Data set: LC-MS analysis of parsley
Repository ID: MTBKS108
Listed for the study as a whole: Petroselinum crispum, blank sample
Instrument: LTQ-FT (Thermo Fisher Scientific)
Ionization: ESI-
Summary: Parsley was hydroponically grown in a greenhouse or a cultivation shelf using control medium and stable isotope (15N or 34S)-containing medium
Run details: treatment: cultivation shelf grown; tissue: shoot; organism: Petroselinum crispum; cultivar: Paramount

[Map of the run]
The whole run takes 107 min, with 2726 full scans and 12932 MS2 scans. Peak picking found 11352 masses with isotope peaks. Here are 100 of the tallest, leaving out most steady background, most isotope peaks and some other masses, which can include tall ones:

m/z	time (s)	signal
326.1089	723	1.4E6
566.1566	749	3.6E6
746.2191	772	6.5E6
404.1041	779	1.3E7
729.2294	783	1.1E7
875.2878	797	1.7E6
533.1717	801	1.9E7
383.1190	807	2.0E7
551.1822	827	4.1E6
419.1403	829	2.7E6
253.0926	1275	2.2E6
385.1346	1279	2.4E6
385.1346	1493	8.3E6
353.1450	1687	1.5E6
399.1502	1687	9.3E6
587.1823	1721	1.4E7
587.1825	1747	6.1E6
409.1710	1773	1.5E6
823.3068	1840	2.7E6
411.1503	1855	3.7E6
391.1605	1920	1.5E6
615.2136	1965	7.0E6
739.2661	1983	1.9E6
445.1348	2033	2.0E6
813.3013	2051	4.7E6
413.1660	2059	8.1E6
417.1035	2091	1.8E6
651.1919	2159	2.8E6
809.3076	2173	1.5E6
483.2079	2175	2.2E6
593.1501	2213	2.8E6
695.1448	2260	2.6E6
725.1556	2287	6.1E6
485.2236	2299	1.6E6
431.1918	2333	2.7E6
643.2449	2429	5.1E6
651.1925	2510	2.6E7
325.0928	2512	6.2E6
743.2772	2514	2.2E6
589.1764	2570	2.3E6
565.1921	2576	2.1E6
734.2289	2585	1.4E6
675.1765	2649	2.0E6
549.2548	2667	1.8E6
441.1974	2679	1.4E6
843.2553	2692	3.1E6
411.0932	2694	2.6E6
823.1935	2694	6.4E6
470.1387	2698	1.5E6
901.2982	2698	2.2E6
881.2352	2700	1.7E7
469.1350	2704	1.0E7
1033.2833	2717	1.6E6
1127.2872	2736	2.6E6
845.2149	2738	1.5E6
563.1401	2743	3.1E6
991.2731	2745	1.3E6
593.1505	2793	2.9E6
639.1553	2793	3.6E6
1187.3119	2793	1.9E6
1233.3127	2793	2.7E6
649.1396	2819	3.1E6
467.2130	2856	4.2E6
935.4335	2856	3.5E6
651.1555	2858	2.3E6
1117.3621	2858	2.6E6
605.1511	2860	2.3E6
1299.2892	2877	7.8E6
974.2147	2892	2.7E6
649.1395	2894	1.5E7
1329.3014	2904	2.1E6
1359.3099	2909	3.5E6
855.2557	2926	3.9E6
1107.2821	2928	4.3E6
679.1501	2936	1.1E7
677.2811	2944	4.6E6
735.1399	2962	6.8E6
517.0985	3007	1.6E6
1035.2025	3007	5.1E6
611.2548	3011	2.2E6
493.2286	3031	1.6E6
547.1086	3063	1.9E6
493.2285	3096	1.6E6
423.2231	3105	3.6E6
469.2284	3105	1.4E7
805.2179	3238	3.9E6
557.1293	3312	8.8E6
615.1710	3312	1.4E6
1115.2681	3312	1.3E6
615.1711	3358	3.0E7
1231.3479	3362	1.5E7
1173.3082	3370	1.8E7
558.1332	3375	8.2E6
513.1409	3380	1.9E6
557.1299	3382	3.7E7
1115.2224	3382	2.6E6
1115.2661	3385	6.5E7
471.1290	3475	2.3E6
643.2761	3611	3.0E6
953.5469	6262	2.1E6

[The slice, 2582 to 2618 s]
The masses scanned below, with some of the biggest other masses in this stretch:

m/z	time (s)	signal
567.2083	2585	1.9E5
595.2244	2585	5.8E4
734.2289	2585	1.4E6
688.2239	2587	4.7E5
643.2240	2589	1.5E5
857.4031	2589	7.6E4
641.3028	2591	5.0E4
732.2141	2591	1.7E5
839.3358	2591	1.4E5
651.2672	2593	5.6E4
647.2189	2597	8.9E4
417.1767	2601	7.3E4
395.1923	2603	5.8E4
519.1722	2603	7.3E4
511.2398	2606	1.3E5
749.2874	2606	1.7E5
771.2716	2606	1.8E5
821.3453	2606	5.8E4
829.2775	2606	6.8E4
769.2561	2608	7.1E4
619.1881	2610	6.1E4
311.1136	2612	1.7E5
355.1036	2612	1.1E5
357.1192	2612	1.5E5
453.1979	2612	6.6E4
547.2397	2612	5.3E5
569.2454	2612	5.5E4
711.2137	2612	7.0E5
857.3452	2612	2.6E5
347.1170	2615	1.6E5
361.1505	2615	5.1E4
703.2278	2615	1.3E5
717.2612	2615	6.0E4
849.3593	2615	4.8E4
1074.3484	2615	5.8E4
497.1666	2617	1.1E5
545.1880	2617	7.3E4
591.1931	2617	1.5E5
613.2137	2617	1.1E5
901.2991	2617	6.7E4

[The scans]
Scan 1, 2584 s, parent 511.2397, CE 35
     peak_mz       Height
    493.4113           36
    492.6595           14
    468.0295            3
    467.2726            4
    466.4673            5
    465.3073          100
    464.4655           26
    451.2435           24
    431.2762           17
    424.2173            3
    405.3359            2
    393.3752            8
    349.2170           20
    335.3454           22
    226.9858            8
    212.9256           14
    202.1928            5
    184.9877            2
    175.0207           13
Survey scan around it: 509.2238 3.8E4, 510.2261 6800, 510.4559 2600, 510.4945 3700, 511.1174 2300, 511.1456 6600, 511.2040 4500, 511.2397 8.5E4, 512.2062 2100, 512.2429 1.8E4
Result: Tentative composition C22H39O13-. This scan alone may not settle the call. Some main peaks are unassigned, so the spectrum may be mixed.

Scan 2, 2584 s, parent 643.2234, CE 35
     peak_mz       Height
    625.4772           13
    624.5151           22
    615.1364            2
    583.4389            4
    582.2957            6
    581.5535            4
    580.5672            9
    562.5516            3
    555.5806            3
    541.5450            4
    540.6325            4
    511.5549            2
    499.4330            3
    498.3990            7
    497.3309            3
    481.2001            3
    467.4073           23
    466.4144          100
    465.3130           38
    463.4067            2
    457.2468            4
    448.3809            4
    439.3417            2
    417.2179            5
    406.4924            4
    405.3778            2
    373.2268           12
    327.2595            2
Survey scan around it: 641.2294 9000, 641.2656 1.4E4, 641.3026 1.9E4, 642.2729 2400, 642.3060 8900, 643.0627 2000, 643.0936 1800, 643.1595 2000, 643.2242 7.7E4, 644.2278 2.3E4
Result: Tentative composition C29H39O16-. Some main peaks are unassigned, so the spectrum may be mixed.

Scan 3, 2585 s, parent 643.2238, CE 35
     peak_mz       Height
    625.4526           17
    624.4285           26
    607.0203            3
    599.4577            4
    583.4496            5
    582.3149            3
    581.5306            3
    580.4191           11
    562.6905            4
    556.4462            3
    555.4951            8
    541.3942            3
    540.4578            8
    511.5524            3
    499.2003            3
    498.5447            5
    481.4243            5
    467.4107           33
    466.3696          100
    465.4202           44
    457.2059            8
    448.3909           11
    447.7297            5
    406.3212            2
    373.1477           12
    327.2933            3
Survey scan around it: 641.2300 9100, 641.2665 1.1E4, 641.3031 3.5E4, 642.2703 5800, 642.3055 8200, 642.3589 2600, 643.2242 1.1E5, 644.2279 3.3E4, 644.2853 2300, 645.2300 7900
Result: Tentative composition C29H39O16-. Some main peaks are unassigned, so the spectrum may be mixed.

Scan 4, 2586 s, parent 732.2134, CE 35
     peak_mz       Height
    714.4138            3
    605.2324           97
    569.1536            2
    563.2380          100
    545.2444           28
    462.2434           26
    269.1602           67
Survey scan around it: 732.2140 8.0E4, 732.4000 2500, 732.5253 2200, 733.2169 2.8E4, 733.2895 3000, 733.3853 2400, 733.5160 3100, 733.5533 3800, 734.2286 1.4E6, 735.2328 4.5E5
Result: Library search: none. Formula candidates: C38H40NO10P2-, score 0.30.

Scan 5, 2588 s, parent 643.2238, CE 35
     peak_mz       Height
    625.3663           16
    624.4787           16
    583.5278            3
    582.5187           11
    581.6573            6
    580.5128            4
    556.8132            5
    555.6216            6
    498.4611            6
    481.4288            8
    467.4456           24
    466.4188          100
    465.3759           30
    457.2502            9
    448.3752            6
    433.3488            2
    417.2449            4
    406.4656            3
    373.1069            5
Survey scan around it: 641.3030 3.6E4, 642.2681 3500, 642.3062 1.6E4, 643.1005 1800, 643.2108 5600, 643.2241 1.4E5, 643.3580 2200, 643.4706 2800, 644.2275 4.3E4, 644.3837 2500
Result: Tentative composition C29H39O16-. Some main peaks are unassigned, so the spectrum may be mixed.

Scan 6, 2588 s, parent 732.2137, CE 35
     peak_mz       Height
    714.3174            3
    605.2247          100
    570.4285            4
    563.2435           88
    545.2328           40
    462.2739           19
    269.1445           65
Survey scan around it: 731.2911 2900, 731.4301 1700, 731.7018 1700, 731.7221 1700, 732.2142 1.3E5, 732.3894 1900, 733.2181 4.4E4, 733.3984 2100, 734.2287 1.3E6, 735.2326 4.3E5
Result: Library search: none. Formula candidates: C26H44N3O17P2-, score 0.59. If right, neutral C26H45N3O17P2, [M-H]-. Assuming C26H44N3O17P2-: assigned ions: 462.2739 C21H41N3O6P-, 269.1445 C11H27O3P2-.

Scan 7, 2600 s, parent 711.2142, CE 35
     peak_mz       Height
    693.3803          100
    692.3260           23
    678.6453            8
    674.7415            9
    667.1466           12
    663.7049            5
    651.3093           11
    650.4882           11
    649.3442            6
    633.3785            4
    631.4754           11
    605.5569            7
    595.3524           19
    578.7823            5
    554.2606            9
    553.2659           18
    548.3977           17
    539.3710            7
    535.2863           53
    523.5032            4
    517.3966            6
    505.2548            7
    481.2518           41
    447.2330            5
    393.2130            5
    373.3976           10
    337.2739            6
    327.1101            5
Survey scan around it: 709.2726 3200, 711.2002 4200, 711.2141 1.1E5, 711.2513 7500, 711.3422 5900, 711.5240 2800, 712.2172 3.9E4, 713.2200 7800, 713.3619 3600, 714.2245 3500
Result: Tentative composition C32H39O18-. This scan alone may not settle the call. Some main peaks are unassigned, so the spectrum may be mixed.

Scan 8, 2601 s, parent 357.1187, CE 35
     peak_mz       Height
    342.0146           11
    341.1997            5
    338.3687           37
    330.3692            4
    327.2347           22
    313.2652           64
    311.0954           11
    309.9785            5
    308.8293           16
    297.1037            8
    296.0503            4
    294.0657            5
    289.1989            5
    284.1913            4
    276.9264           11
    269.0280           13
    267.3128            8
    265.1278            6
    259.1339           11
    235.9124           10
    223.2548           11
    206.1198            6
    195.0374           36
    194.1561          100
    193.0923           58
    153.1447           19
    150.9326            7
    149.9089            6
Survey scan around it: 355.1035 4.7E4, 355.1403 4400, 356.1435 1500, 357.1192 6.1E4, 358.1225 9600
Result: Tentative composition C16H21O9-. Some main peaks are unassigned, so the spectrum may be mixed.

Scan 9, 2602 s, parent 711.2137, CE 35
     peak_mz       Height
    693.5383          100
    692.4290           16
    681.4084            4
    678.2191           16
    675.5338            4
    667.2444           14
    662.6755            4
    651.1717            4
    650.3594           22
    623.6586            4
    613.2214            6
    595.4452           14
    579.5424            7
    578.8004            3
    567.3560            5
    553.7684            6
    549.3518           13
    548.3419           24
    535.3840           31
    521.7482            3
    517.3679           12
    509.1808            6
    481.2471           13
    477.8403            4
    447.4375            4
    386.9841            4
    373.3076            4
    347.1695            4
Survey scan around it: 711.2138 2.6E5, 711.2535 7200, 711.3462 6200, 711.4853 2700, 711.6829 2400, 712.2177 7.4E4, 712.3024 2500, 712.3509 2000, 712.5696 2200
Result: Tentative composition C32H39O18-. Some main peaks are unassigned, so the spectrum may be mixed.

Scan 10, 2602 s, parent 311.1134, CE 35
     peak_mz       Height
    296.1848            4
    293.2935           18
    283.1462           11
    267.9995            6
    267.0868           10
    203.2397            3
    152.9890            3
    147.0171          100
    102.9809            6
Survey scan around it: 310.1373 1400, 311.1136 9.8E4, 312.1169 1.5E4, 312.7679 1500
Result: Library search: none. Formula candidates: C14H14F3N4O-, score 0.12.

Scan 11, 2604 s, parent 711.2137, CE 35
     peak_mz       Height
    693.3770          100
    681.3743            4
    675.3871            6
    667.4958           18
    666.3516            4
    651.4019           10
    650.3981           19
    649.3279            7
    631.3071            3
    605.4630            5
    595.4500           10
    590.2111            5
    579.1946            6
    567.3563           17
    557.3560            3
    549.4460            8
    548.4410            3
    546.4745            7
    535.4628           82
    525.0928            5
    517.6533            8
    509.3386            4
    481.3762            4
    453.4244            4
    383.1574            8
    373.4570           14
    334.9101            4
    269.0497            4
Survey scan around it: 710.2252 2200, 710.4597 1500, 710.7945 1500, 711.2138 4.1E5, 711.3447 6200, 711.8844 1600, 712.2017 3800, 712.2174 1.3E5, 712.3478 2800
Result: Tentative composition C32H39O18-. Some main peaks are unassigned, so the spectrum may be mixed.

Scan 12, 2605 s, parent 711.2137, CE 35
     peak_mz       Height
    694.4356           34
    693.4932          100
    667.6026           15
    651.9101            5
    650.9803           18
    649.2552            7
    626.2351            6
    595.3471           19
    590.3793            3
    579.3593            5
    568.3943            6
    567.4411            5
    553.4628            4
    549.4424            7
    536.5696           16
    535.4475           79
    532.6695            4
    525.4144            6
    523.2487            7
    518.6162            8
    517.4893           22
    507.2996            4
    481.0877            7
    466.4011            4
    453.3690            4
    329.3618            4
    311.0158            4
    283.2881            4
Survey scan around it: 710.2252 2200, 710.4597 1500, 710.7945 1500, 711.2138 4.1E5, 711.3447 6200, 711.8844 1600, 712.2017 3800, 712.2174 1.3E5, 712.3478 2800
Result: Tentative composition C32H39O18-. Some main peaks are unassigned, so the spectrum may be mixed.

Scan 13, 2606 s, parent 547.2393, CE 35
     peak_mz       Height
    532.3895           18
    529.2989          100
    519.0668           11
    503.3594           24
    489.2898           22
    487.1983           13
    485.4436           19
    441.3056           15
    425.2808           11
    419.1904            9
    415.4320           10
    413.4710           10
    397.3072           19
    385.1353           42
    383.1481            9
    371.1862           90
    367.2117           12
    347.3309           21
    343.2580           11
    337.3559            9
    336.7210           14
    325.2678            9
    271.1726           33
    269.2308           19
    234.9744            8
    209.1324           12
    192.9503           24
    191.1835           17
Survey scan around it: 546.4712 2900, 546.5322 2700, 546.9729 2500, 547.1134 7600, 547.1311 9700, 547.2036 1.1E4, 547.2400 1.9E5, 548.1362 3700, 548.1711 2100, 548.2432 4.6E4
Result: The ion is C25H39O13-. This scan alone may not settle the call. Some main peaks are unassigned, so the spectrum may be mixed.

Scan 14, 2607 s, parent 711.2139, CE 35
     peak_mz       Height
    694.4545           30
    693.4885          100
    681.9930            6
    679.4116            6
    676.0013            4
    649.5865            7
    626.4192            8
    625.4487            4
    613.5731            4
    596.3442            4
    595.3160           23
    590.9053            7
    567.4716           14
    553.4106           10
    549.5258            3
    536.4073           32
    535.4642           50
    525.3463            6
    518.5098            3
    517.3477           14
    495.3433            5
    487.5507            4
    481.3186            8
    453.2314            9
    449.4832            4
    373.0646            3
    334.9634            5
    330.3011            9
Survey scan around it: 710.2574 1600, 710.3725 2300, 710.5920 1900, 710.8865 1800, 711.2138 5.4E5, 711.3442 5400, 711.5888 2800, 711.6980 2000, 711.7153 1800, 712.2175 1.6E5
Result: Tentative composition C32H39O18-. Some main peaks are unassigned, so the spectrum may be mixed.

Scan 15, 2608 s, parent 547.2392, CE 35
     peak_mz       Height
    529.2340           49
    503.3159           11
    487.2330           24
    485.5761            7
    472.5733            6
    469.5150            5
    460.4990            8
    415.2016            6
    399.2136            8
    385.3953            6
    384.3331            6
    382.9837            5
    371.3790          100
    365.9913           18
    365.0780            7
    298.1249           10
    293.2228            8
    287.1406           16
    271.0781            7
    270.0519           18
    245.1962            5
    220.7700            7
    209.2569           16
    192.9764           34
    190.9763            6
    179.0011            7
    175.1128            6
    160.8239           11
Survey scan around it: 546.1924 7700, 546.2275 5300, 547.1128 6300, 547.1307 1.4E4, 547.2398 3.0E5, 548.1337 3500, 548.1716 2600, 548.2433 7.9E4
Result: The ion is C25H39O13-. This scan alone may not settle the call. Some main peaks are unassigned, so the spectrum may be mixed.

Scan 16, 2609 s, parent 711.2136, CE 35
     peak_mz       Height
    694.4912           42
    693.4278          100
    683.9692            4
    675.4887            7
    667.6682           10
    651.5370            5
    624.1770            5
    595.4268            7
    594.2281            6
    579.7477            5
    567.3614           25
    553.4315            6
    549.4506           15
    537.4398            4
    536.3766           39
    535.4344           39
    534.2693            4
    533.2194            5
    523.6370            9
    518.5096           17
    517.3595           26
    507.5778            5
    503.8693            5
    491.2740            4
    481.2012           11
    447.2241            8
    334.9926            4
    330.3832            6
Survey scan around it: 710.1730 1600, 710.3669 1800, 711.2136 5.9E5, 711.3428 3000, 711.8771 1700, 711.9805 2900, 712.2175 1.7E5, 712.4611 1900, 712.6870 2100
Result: Tentative composition C32H39O18-. Some main peaks are unassigned, so the spectrum may be mixed.

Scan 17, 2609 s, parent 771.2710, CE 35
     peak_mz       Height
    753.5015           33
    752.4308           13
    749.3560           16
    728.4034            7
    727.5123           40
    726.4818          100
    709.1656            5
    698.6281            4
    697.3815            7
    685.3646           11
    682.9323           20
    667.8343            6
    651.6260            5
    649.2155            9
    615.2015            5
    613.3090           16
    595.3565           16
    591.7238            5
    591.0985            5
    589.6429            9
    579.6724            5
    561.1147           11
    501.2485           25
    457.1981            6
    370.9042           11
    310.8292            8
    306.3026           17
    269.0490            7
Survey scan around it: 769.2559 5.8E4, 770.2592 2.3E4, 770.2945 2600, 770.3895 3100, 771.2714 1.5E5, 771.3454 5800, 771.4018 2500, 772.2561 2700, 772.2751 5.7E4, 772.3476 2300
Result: Tentative composition C35H47O19-. Some main peaks are unassigned, so the spectrum may be mixed.

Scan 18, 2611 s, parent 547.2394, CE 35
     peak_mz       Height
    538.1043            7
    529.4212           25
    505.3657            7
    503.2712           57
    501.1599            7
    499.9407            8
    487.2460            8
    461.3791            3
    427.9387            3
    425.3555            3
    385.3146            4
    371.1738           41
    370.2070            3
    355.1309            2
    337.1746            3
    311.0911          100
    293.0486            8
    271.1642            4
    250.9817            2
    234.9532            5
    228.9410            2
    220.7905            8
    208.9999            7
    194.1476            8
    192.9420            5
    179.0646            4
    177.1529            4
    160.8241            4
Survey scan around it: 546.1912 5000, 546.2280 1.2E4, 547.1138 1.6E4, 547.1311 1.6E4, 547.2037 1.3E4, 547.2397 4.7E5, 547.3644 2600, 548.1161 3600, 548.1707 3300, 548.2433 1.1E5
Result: The ion is C25H39O13-. This scan alone may not settle the call. Some main peaks are unassigned, so the spectrum may be mixed.

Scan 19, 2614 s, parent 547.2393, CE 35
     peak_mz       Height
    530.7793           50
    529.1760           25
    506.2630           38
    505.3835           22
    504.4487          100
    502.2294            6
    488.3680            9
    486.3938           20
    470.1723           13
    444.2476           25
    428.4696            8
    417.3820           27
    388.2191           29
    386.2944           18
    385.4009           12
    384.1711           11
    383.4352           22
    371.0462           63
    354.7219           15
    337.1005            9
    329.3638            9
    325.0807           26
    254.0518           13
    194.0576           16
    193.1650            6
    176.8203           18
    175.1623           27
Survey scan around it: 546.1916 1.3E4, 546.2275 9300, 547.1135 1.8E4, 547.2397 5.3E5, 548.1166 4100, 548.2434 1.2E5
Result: The ion is C25H39O13-. This scan alone may not settle the call. Some main peaks are unassigned, so the spectrum may be mixed.

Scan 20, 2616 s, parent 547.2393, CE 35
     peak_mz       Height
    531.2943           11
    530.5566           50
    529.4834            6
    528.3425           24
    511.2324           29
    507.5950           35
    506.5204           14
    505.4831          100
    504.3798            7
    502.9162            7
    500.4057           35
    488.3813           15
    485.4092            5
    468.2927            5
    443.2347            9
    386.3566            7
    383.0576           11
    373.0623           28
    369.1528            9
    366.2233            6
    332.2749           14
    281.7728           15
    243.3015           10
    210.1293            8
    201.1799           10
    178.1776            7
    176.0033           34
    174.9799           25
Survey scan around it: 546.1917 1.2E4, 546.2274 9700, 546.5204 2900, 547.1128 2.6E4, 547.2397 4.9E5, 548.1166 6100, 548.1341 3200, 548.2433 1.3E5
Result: The ion is C25H39O13-. This scan alone may not settle the call. Some main peaks are unassigned, so the spectrum may be mixed.

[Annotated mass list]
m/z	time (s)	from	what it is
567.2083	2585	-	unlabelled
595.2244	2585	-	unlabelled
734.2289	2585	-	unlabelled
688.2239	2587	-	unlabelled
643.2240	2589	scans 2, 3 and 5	tentatively C29H39O16- (the spectrum may be mixed)
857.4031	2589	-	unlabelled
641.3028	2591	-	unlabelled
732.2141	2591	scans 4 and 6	unlabelled
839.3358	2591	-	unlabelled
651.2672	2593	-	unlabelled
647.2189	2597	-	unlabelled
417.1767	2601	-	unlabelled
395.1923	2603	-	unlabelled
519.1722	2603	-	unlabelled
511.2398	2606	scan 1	tentatively C22H39O13- (the spectrum may be mixed)
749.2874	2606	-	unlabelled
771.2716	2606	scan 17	tentatively C35H47O19- (the spectrum may be mixed)
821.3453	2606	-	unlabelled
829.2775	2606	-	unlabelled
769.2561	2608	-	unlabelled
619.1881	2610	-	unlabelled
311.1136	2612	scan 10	unlabelled
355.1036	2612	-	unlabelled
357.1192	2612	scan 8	tentatively C16H21O9- (the spectrum may be mixed)
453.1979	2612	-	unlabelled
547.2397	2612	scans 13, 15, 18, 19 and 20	probably C25H39O13- (the spectrum may be mixed)
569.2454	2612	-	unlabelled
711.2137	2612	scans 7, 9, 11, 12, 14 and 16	tentatively C32H39O18- (the spectrum may be mixed)
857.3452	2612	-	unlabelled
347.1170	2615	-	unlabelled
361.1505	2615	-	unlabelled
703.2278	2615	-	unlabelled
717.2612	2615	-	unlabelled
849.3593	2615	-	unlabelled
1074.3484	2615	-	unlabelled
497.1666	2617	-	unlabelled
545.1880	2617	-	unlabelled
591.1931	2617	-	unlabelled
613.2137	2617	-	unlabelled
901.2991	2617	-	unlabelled